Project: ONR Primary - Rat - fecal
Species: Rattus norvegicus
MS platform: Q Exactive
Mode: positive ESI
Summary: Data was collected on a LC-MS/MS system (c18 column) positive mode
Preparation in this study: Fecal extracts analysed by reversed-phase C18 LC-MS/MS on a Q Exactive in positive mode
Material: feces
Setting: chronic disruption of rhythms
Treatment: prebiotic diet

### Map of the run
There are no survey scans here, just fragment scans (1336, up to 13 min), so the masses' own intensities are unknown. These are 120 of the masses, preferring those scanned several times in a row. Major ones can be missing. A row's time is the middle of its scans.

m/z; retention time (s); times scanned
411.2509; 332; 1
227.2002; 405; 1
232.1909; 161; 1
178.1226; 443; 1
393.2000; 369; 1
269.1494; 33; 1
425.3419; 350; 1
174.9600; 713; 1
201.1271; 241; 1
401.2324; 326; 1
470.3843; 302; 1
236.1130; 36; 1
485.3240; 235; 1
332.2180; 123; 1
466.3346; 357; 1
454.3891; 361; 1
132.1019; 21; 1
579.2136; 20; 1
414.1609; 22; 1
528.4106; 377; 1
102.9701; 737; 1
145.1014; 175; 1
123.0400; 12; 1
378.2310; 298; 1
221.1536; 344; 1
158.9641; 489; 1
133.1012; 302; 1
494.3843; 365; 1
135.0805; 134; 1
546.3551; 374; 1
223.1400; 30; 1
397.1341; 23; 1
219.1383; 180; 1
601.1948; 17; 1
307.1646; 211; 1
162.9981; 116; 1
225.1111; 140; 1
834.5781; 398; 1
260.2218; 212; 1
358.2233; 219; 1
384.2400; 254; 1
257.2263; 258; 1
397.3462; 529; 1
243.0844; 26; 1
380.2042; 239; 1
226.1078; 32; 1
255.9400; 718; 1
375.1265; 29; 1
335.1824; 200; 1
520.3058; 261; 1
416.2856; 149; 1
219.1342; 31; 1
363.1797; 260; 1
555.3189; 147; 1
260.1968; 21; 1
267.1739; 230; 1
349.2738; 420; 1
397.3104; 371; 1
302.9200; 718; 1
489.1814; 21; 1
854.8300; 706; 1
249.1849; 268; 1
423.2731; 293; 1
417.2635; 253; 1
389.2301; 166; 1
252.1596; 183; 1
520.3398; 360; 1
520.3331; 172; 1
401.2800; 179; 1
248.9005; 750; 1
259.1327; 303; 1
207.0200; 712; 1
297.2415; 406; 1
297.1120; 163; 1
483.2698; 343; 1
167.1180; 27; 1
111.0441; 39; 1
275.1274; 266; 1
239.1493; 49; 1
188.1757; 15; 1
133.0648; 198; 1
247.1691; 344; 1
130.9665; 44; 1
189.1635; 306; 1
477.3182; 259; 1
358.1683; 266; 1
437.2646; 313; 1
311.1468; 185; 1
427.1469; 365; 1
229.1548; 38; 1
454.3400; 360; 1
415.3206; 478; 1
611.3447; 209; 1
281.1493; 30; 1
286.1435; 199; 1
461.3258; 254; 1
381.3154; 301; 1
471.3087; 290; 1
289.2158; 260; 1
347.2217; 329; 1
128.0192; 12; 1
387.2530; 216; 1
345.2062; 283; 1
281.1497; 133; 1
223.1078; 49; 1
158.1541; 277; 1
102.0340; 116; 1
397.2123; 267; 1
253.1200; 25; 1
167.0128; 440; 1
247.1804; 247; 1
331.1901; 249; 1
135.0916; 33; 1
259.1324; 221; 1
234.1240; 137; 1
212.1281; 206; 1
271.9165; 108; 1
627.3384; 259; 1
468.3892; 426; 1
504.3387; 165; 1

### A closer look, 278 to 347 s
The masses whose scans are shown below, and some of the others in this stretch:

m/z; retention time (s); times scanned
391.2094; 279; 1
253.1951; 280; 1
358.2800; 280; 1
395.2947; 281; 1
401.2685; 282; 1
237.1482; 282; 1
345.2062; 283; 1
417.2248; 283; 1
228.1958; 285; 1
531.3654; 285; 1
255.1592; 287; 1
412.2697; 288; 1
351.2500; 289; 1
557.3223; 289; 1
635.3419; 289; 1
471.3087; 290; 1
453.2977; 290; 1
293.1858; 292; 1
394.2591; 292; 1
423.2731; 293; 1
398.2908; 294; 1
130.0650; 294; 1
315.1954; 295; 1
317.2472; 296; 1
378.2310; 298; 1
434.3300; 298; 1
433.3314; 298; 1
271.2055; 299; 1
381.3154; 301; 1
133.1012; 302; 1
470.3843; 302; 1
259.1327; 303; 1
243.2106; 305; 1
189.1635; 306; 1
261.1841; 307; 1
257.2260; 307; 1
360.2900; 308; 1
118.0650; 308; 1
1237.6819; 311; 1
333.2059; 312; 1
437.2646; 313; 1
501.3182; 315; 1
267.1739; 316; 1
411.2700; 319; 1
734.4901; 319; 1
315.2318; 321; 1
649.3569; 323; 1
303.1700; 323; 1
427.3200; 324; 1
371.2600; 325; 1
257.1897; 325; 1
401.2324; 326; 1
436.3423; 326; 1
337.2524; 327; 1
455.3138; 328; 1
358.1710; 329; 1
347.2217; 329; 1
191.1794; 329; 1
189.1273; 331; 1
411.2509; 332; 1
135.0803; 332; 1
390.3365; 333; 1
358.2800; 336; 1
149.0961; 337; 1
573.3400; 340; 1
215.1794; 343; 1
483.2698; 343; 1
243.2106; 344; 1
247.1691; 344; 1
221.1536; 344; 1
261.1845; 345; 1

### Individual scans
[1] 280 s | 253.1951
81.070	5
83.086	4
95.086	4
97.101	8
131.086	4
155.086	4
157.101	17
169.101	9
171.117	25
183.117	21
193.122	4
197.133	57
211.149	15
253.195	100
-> Composition C19H25+; not identified further. Confidence 1.00.
Peak formulas, by exact mass:
  81.070 = C6H9+
  83.086 = C6H11+
  95.086 = C7H11+
  97.101 = C7H13+
  131.086 = C10H11+
  155.086 = C12H11+ (loss of C7H14)
  157.101 = C12H13+ (loss of C7H12)
  169.101 = C13H13+ (loss of C6H12)
  171.117 = C13H15+ (loss of C6H10)
  183.117 = C14H15+ (loss of C5H10)
  197.133 = C15H17+ (loss of C4H8)
  211.149 = C16H19+ (loss of C3H6)
  253.195 = C19H25+ (precursor)

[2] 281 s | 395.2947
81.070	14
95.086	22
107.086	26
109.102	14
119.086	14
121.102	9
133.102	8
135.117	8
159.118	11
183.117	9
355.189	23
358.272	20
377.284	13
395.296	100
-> Composition C27H39O2+; not identified further. Confidence 0.93.
Peak formulas, by exact mass:
  81.070 = C6H9+
  95.086 = C7H11+
  107.086 = C8H11+
  109.102 = C8H13+
  119.086 = C9H11+
  121.102 = C9H13+
  133.102 = C10H13+
  135.117 = C10H15+
  159.118 = C12H15+
  183.117 = C14H15+
  377.284 = C27H37O+ (loss of H2O)
  395.296 = C27H39O2+ (precursor)
Ranked candidates:
  Calcipotriol, C=C1C(=CC=C2CCCC3(C)C2CCC3C(C)C=CC(O)C2CC2)CC(O)CC1O as [M+H-H2O]+: 15%
  CC1=C(CCC(C)CO)OC2CC3C4CCC5CC(O)CCC5(C)C4CC(=O)C3(C)C12 as [M+H-2H2O]+: 5%
  none of these: 80%

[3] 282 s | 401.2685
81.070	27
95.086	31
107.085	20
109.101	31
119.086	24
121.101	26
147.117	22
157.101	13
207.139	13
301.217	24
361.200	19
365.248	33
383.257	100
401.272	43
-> Composition C25H37O4+; not identified further. Confidence 0.99.
Peak formulas, by exact mass:
  81.070 = C6H9+
  95.086 = C7H11+
  107.085 = C8H11+
  109.101 = C8H13+
  119.086 = C9H11+
  121.101 = C9H13+
  147.117 = C11H15+
  157.101 = C12H13+
  301.217 = C20H29O2+
  365.248 = C25H33O2+ (loss of 2 H2O)
  401.272 = C25H37O4+ (precursor)

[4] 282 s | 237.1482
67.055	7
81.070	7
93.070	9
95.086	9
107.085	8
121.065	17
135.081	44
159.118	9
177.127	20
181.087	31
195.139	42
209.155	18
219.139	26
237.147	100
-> Neutral losses: CO to 209.155, C2H2O to 195.139, C2H4O2 to 177.127. Low-mass fragments fit 159.118 C12H15+, 135.081 C9H11O+, 121.065 C8H9O+, 107.085 C8H11+, 95.086 C7H11+, 93.070 C7H9+, 81.070 C6H9+, 67.055 C5H7+. Formula: undetermined. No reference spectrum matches.

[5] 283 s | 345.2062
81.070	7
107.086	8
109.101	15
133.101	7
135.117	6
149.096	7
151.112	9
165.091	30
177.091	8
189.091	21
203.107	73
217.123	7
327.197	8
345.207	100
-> Composition C21H29O4+; not identified further. Confidence 0.99.
Peak formulas, by exact mass:
  81.070 = C6H9+
  107.086 = C8H11+
  109.101 = C8H13+
  133.101 = C10H13+
  135.117 = C10H15+
  149.096 = C10H13O+
  151.112 = C10H15O+
  165.091 = C10H13O2+
  177.091 = C11H13O2+
  189.091 = C12H13O2+
  203.107 = C13H15O2+
  217.123 = C14H17O2+
  327.197 = C21H27O3+ (loss of H2O)
  345.207 = C21H29O4+ (precursor)

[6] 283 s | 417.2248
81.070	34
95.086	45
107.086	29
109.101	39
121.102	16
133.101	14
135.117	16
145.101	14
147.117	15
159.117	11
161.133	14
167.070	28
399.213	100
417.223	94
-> Best ion formula, uncertain: C22H34NaO6+. Another ion of the same compound would help confirm this. Confidence 0.81.
Peak formulas, by exact mass:
  81.070 = C6H9+
  95.086 = C7H11+
  107.086 = C8H11+
  109.101 = C8H13+
  121.102 = C9H13+
  133.101 = C10H13+
  135.117 = C10H15+
  145.101 = C11H13+
  147.117 = C11H15+
  159.117 = C12H15+
  161.133 = C12H17+
  167.070 = C9H11O3+
  399.213 = C22H32NaO5+ (loss of H2O)
  417.223 = C22H34NaO6+ (precursor)

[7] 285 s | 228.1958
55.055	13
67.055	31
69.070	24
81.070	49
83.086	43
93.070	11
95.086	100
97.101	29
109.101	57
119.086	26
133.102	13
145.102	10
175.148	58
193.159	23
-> Composition C13H26NO2+; not identified further. Confidence 1.00.
Peak formulas, by exact mass:
  55.055 = C4H7+
  67.055 = C5H7+
  69.070 = C5H9+
  81.070 = C6H9+
  83.086 = C6H11+
  93.070 = C7H9+
  95.086 = C7H11+
  97.101 = C7H13+
  109.101 = C8H13+
  119.086 = C9H11+
  133.102 = C10H13+
  175.148 = C13H19+ (loss of 2 H2O + NH3)
  193.159 = C13H21O+ (loss of H2O + NH3)

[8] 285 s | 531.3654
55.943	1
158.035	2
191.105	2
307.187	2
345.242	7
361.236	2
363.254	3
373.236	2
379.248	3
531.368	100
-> Best ion formula, uncertain: C30H52NaO6+. Confidence 0.84.
Peak formulas, by exact mass:
  191.105 = C10H16NaO2+
  345.242 = C22H33O3+
  361.236 = C20H34NaO4+
  363.254 = C22H35O4+
  373.236 = C21H34NaO4+
  379.248 = C22H35O5+
  531.368 = C30H52NaO6+ (precursor)
Ranked candidates for C30H52O6 [M+Na]+:
  CC(C)=CCCC(C)(O)C1CCC(C)(C2CCC(C3(C)CCC(C4(C)CCC(C(C)(C)O)O4)O3)O2)O1: 10%
  none of these: 90%

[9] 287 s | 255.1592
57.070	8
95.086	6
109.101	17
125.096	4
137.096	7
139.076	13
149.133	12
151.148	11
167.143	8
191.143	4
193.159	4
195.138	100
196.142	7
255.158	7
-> Composition C14H23O4+; not identified further. Confidence 0.99.
Peak formulas, by exact mass:
  57.070 = C4H9+
  95.086 = C7H11+
  109.101 = C8H13+
  125.096 = C8H13O+
  137.096 = C9H13O+
  139.076 = C8H11O2+
  149.133 = C11H17+
  151.148 = C11H19+
  167.143 = C11H19O+ (loss of C3H4O3)
  191.143 = C13H19O+ (loss of CH2O2 + H2O)
  193.159 = C13H21O+ (loss of CH2O3)
  195.138 = C12H19O2+ (loss of C2H4O2)
  255.158 = C14H23O4+ (precursor)

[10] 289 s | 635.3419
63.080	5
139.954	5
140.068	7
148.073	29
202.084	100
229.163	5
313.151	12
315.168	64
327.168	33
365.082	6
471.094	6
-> Best ion formula, uncertain: C33H48N4NaO7+. Confidence 0.69.
Peak formulas, by exact mass:
  140.068 = C5H11NNaO2+
  148.073 = C7H11NNaO+
  202.084 = C10H13NNaO2+
  229.163 = C8H22N4NaO2+
  313.151 = C13H21N4O5+
  327.168 = C17H24N2NaO3+

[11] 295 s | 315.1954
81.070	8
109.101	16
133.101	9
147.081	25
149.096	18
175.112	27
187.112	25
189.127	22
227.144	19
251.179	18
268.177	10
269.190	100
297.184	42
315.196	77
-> Composition C20H27O3+; not identified further. Confidence 1.00.
Peak formulas, by exact mass:
  81.070 = C6H9+
  109.101 = C8H13+
  133.101 = C10H13+
  147.081 = C10H11O+
  149.096 = C10H13O+
  175.112 = C12H15O+
  187.112 = C13H15O+
  189.127 = C13H17O+
  227.144 = C16H19O+ (loss of C4H8O2)
  251.179 = C19H23+ (loss of CH2O2 + H2O)
  269.190 = C19H25O+ (loss of CH2O2)
  297.184 = C20H25O2+ (loss of H2O)
  315.196 = C20H27O3+ (precursor)

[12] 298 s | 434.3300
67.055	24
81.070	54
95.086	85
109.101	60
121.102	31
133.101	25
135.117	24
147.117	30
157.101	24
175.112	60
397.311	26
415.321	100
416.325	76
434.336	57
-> Low-mass fragments fit 157.101 C12H13+, 147.117 C11H15+, 135.117 C10H15+, 133.101 C10H13+, 121.102 C9H13+, 109.101 C8H13+, 95.086 C7H11+, 81.070 C6H9+, 67.055 C5H7+. Formula: undetermined. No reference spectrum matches.

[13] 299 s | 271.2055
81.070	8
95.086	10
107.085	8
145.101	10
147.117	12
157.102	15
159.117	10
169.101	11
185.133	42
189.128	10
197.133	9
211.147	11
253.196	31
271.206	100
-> Composition C19H27O+; not identified further. Confidence 1.00.
Peak formulas, by exact mass:
  81.070 = C6H9+
  95.086 = C7H11+
  107.085 = C8H11+
  145.101 = C11H13+
  147.117 = C11H15+
  157.102 = C12H13+
  159.117 = C12H15+
  169.101 = C13H13+
  185.133 = C14H17+ (loss of C5H10O)
  189.128 = C13H17O+ (loss of C6H10)
  197.133 = C15H17+ (loss of C4H10O)
  253.196 = C19H25+ (loss of H2O)
  271.206 = C19H27O+ (precursor)

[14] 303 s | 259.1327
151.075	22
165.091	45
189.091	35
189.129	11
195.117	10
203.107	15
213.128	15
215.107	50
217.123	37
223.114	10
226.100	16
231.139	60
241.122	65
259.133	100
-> Composition C16H19O3+; not identified further. Confidence 1.00.
Peak formulas, by exact mass:
  151.075 = C9H11O2+
  165.091 = C10H13O2+ (loss of C6H6O)
  189.091 = C12H13O2+ (loss of C4H6O)
  189.129 = C13H17O+ (loss of C3H2O2)
  195.117 = C15H15+ (loss of CH2O2 + H2O)
  203.107 = C13H15O2+ (loss of C3H4O)
  213.128 = C15H17O+ (loss of CH2O2)
  215.107 = C14H15O2+ (loss of C2H4O)
  217.123 = C14H17O2+ (loss of C2H2O)
  226.100 = C15H14O2+•
  231.139 = C15H19O2+ (loss of CO)
  241.122 = C16H17O2+ (loss of H2O)
  259.133 = C16H19O3+ (precursor)

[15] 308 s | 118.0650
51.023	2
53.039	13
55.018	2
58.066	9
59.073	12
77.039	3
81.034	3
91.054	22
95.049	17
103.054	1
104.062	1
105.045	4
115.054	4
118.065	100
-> Best ion formula, uncertain: C8H8N+.

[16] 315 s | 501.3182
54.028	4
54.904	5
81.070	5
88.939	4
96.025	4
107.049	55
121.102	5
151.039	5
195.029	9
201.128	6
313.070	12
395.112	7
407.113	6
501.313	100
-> Low-mass fragments fit 107.049 C7H7O+, 81.070 C6H9+. Formula: undetermined. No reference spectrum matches.

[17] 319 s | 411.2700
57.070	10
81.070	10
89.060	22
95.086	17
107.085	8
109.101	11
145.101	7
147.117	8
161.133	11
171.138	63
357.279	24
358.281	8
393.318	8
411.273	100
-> Low-mass fragments fit 171.138 C10H19O2+, 161.133 C12H17+, 147.117 C11H15+, 145.101 C11H13+, 109.101 C8H13+, 107.085 C8H11+, 95.086 C7H11+, 89.060 C4H9O2+, 81.070 C6H9+, 57.070 C4H9+. Possible markers: 89.060 (polyethylene glycol unit). Formula: undetermined. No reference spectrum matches.

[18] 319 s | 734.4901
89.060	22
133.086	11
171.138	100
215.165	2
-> [M+NH4]+ of C34H68O15, probably CCCCCCCC(=O)OCCOCCOCCOCCOCCOCCOCCOCCOCCOCCOCCOCCOCCO. Confidence 0.73. Class: Fatty Acyls.
Peak formulas, by exact mass:
  89.060 = C4H9O2+
  133.086 = C6H13O3+
  171.138 = C10H19O2+
Ranked candidates for C34H68O15 [M+NH4]+:
  CCCCCCCC(=O)OCCOCCOCCOCCOCCOCCOCCOCCOCCOCCOCCOCCOCCO: 73%
  CCCCC(CC)C(=O)OCCOCCOCCOCCOCCOCCOCCOCCOCCOCCOCCOCCOCCO: 4%
  none of these: 23%

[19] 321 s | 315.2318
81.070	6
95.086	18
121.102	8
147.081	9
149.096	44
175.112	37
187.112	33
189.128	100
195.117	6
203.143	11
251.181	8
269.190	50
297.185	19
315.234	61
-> Composition C21H31O2+; not identified further. Confidence 0.98.
Peak formulas, by exact mass:
  81.070 = C6H9+
  95.086 = C7H11+
  121.102 = C9H13+
  147.081 = C10H11O+
  149.096 = C10H13O+
  175.112 = C12H15O+
  187.112 = C13H15O+
  189.128 = C13H17O+
  203.143 = C14H19O+
  269.190 = C19H25O+ (loss of C2H6O)
  315.234 = C21H31O2+ (precursor)

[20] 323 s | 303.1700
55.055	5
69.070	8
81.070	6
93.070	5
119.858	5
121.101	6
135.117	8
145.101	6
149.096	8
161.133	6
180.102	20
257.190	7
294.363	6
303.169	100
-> Likely formula C17H22N2O3 ([M+H]+, ion C17H23N2O3+). A better scan would help confirm this. Confidence 0.71.
Peak formulas, by exact mass:
  55.055 = C4H7+
  69.070 = C5H9+
  81.070 = C6H9+
  93.070 = C7H9+
  121.101 = C9H13+
  135.117 = C10H15+
  145.101 = C11H13+
  149.096 = C10H13O+
  161.133 = C12H17+
  180.102 = C10H14NO2+
  303.169 = C17H23N2O3+ (precursor)

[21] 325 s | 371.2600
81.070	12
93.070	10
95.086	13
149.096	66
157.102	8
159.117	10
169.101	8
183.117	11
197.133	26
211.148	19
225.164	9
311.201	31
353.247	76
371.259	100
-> Low-mass fragments fit 169.101 C13H13+, 159.117 C12H15+, 157.102 C12H13+, 149.096 C10H13O+, 95.086 C7H11+, 93.070 C7H9+, 81.070 C6H9+. Formula: undetermined. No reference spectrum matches. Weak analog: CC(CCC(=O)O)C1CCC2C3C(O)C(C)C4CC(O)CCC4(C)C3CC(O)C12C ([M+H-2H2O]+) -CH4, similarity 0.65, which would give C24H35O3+.

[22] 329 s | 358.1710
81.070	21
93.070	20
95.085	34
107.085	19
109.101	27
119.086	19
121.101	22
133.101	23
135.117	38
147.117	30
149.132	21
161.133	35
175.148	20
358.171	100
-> Tentative formulas, best first: C13H28NO10+, score 0.84. Under C13H28NO10+: fragment formulas: 161.133 C12H17+, 149.132 C11H17+, 147.117 C11H15+, 135.117 C10H15+, 133.101 C10H13+, 121.101 C9H13+, 119.086 C9H11+, 109.101 C8H13+, 107.085 C8H11+, 95.085 C7H11+, 93.070 C7H9+, 81.070 C6H9+. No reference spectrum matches.

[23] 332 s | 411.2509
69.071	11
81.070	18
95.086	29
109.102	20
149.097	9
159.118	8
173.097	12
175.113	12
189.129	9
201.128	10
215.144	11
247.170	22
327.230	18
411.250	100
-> Best ion formula, uncertain: C24H36NaO4+. Confidence 0.77.
Peak formulas, by exact mass:
  69.071 = C5H9+
  81.070 = C6H9+
  95.086 = C7H11+
  109.102 = C8H13+
  149.097 = C10H13O+
  159.118 = C12H15+
  173.097 = C12H13O+
  175.113 = C12H15O+
  201.128 = C14H17O+
  215.144 = C15H19O+
  247.170 = C16H23O2+
  327.230 = C20H32NaO2+ (loss of C4H4O2)
  411.250 = C24H36NaO4+ (precursor)

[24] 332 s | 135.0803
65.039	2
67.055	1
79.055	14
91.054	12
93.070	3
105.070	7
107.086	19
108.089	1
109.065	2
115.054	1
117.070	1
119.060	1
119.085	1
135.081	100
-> Composition C9H11O+; not identified further. Confidence 1.00.
Peak formulas, by exact mass:
  65.039 = C5H5+ (loss of C4H6O)
  67.055 = C5H7+ (loss of C4H4O)
  79.055 = C6H7+ (loss of C3H4O)
  91.054 = C7H7+ (loss of C2H4O)
  93.070 = C7H9+ (loss of C2H2O)
  105.070 = C8H9+ (loss of CH2O)
  107.086 = C8H11+ (loss of CO)
  109.065 = C7H9O+ (loss of C2H2)
  117.070 = C9H9+ (loss of H2O)
  135.081 = C9H11O+ (precursor)

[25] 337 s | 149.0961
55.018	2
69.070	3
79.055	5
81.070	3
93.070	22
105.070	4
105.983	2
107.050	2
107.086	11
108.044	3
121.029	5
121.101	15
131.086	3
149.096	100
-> Composition C10H13O+; not identified further. Confidence 1.00.
Peak formulas, by exact mass:
  55.018 = C3H3O+ (loss of C7H10)
  69.070 = C5H9+ (loss of C5H4O)
  79.055 = C6H7+ (loss of C4H6O)
  81.070 = C6H9+ (loss of C4H4O)
  93.070 = C7H9+ (loss of C3H4O)
  105.070 = C8H9+ (loss of C2H4O)
  107.050 = C7H7O+ (loss of C3H6)
  107.086 = C8H11+ (loss of C2H2O)
  121.101 = C9H13+ (loss of CO)
  131.086 = C10H11+ (loss of H2O)
  149.096 = C10H13O+ (precursor)

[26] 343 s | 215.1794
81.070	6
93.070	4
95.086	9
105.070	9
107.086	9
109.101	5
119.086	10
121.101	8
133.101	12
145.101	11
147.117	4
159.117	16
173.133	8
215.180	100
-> Composition C16H23+; not identified further. Confidence 1.00.
Peak formulas, by exact mass:
  81.070 = C6H9+
  93.070 = C7H9+
  95.086 = C7H11+
  105.070 = C8H9+
  107.086 = C8H11+
  109.101 = C8H13+
  119.086 = C9H11+ (loss of C7H12)
  121.101 = C9H13+ (loss of C7H10)
  133.101 = C10H13+ (loss of C6H10)
  145.101 = C11H13+ (loss of C5H10)
  147.117 = C11H15+ (loss of C5H8)
  159.117 = C12H15+ (loss of C4H8)
  173.133 = C13H17+ (loss of C3H6)
  215.180 = C16H23+ (precursor)

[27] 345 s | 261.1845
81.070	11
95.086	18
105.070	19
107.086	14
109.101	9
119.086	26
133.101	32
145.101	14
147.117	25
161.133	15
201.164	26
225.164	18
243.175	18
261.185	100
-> Composition C17H25O2+; not identified further. Confidence 1.00.
Peak formulas, by exact mass:
  81.070 = C6H9+
  95.086 = C7H11+
  105.070 = C8H9+
  107.086 = C8H11+
  109.101 = C8H13+
  119.086 = C9H11+
  133.101 = C10H13+
  145.101 = C11H13+
  147.117 = C11H15+
  161.133 = C12H17+
  201.164 = C15H21+ (loss of C2H4O2)
  225.164 = C17H21+ (loss of 2 H2O)
  243.175 = C17H23O+ (loss of H2O)
  261.185 = C17H25O2+ (precursor)

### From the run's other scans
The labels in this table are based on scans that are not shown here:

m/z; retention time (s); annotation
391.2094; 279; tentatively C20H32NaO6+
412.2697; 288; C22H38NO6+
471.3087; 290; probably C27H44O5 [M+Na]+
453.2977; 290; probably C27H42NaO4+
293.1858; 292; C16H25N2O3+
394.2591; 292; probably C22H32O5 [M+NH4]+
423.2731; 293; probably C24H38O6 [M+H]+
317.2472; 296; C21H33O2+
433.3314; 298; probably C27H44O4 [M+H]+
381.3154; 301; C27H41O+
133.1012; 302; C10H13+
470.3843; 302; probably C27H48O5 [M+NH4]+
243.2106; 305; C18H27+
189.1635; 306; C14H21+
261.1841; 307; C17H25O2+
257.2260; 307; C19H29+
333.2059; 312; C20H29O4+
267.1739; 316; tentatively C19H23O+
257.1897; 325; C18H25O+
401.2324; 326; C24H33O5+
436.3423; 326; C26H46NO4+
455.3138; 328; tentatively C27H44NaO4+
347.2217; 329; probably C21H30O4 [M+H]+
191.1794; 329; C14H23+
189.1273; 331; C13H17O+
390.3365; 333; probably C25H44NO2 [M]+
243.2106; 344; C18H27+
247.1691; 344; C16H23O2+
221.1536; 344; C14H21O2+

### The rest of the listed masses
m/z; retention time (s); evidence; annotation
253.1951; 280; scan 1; C19H25+
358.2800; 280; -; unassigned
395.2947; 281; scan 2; C27H39O2+
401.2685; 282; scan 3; C25H37O4+
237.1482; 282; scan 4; unassigned
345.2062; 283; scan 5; C21H29O4+
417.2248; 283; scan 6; tentatively C22H34NaO6+
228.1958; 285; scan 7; C13H26NO2+
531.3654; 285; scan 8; tentatively C30H52NaO6+
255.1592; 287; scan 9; C14H23O4+
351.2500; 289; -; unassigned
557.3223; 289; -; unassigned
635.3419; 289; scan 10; tentatively C33H48N4NaO7+
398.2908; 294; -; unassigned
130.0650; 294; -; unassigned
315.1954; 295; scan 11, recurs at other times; C20H27O3+ (perhaps background, or a peak's tail)
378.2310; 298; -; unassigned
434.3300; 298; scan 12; unassigned
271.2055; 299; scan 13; C19H27O+
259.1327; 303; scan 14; C16H19O3+
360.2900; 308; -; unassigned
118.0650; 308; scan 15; tentatively C8H8N+
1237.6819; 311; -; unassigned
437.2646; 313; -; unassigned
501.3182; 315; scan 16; unassigned
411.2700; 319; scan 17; unassigned
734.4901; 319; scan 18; likely CCCCCCCC(=O)OCCOCCOCCOCCOCCOCCOCCOCCOCCOCCOCCOCCOCCO, C34H68O15 [M+NH4]+, usually a lab contaminant
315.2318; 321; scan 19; C21H31O2+
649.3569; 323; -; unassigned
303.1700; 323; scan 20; probably C17H22N2O3 [M+H]+
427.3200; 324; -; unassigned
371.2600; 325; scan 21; unassigned
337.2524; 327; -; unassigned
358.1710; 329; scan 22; unassigned
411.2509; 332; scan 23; tentatively C24H36NaO4+
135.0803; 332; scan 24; C9H11O+
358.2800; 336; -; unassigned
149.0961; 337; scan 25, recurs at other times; C10H13O+ (perhaps background, or a peak's tail)
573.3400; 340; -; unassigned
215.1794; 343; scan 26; C16H23+
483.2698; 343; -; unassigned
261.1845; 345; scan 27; C17H25O2+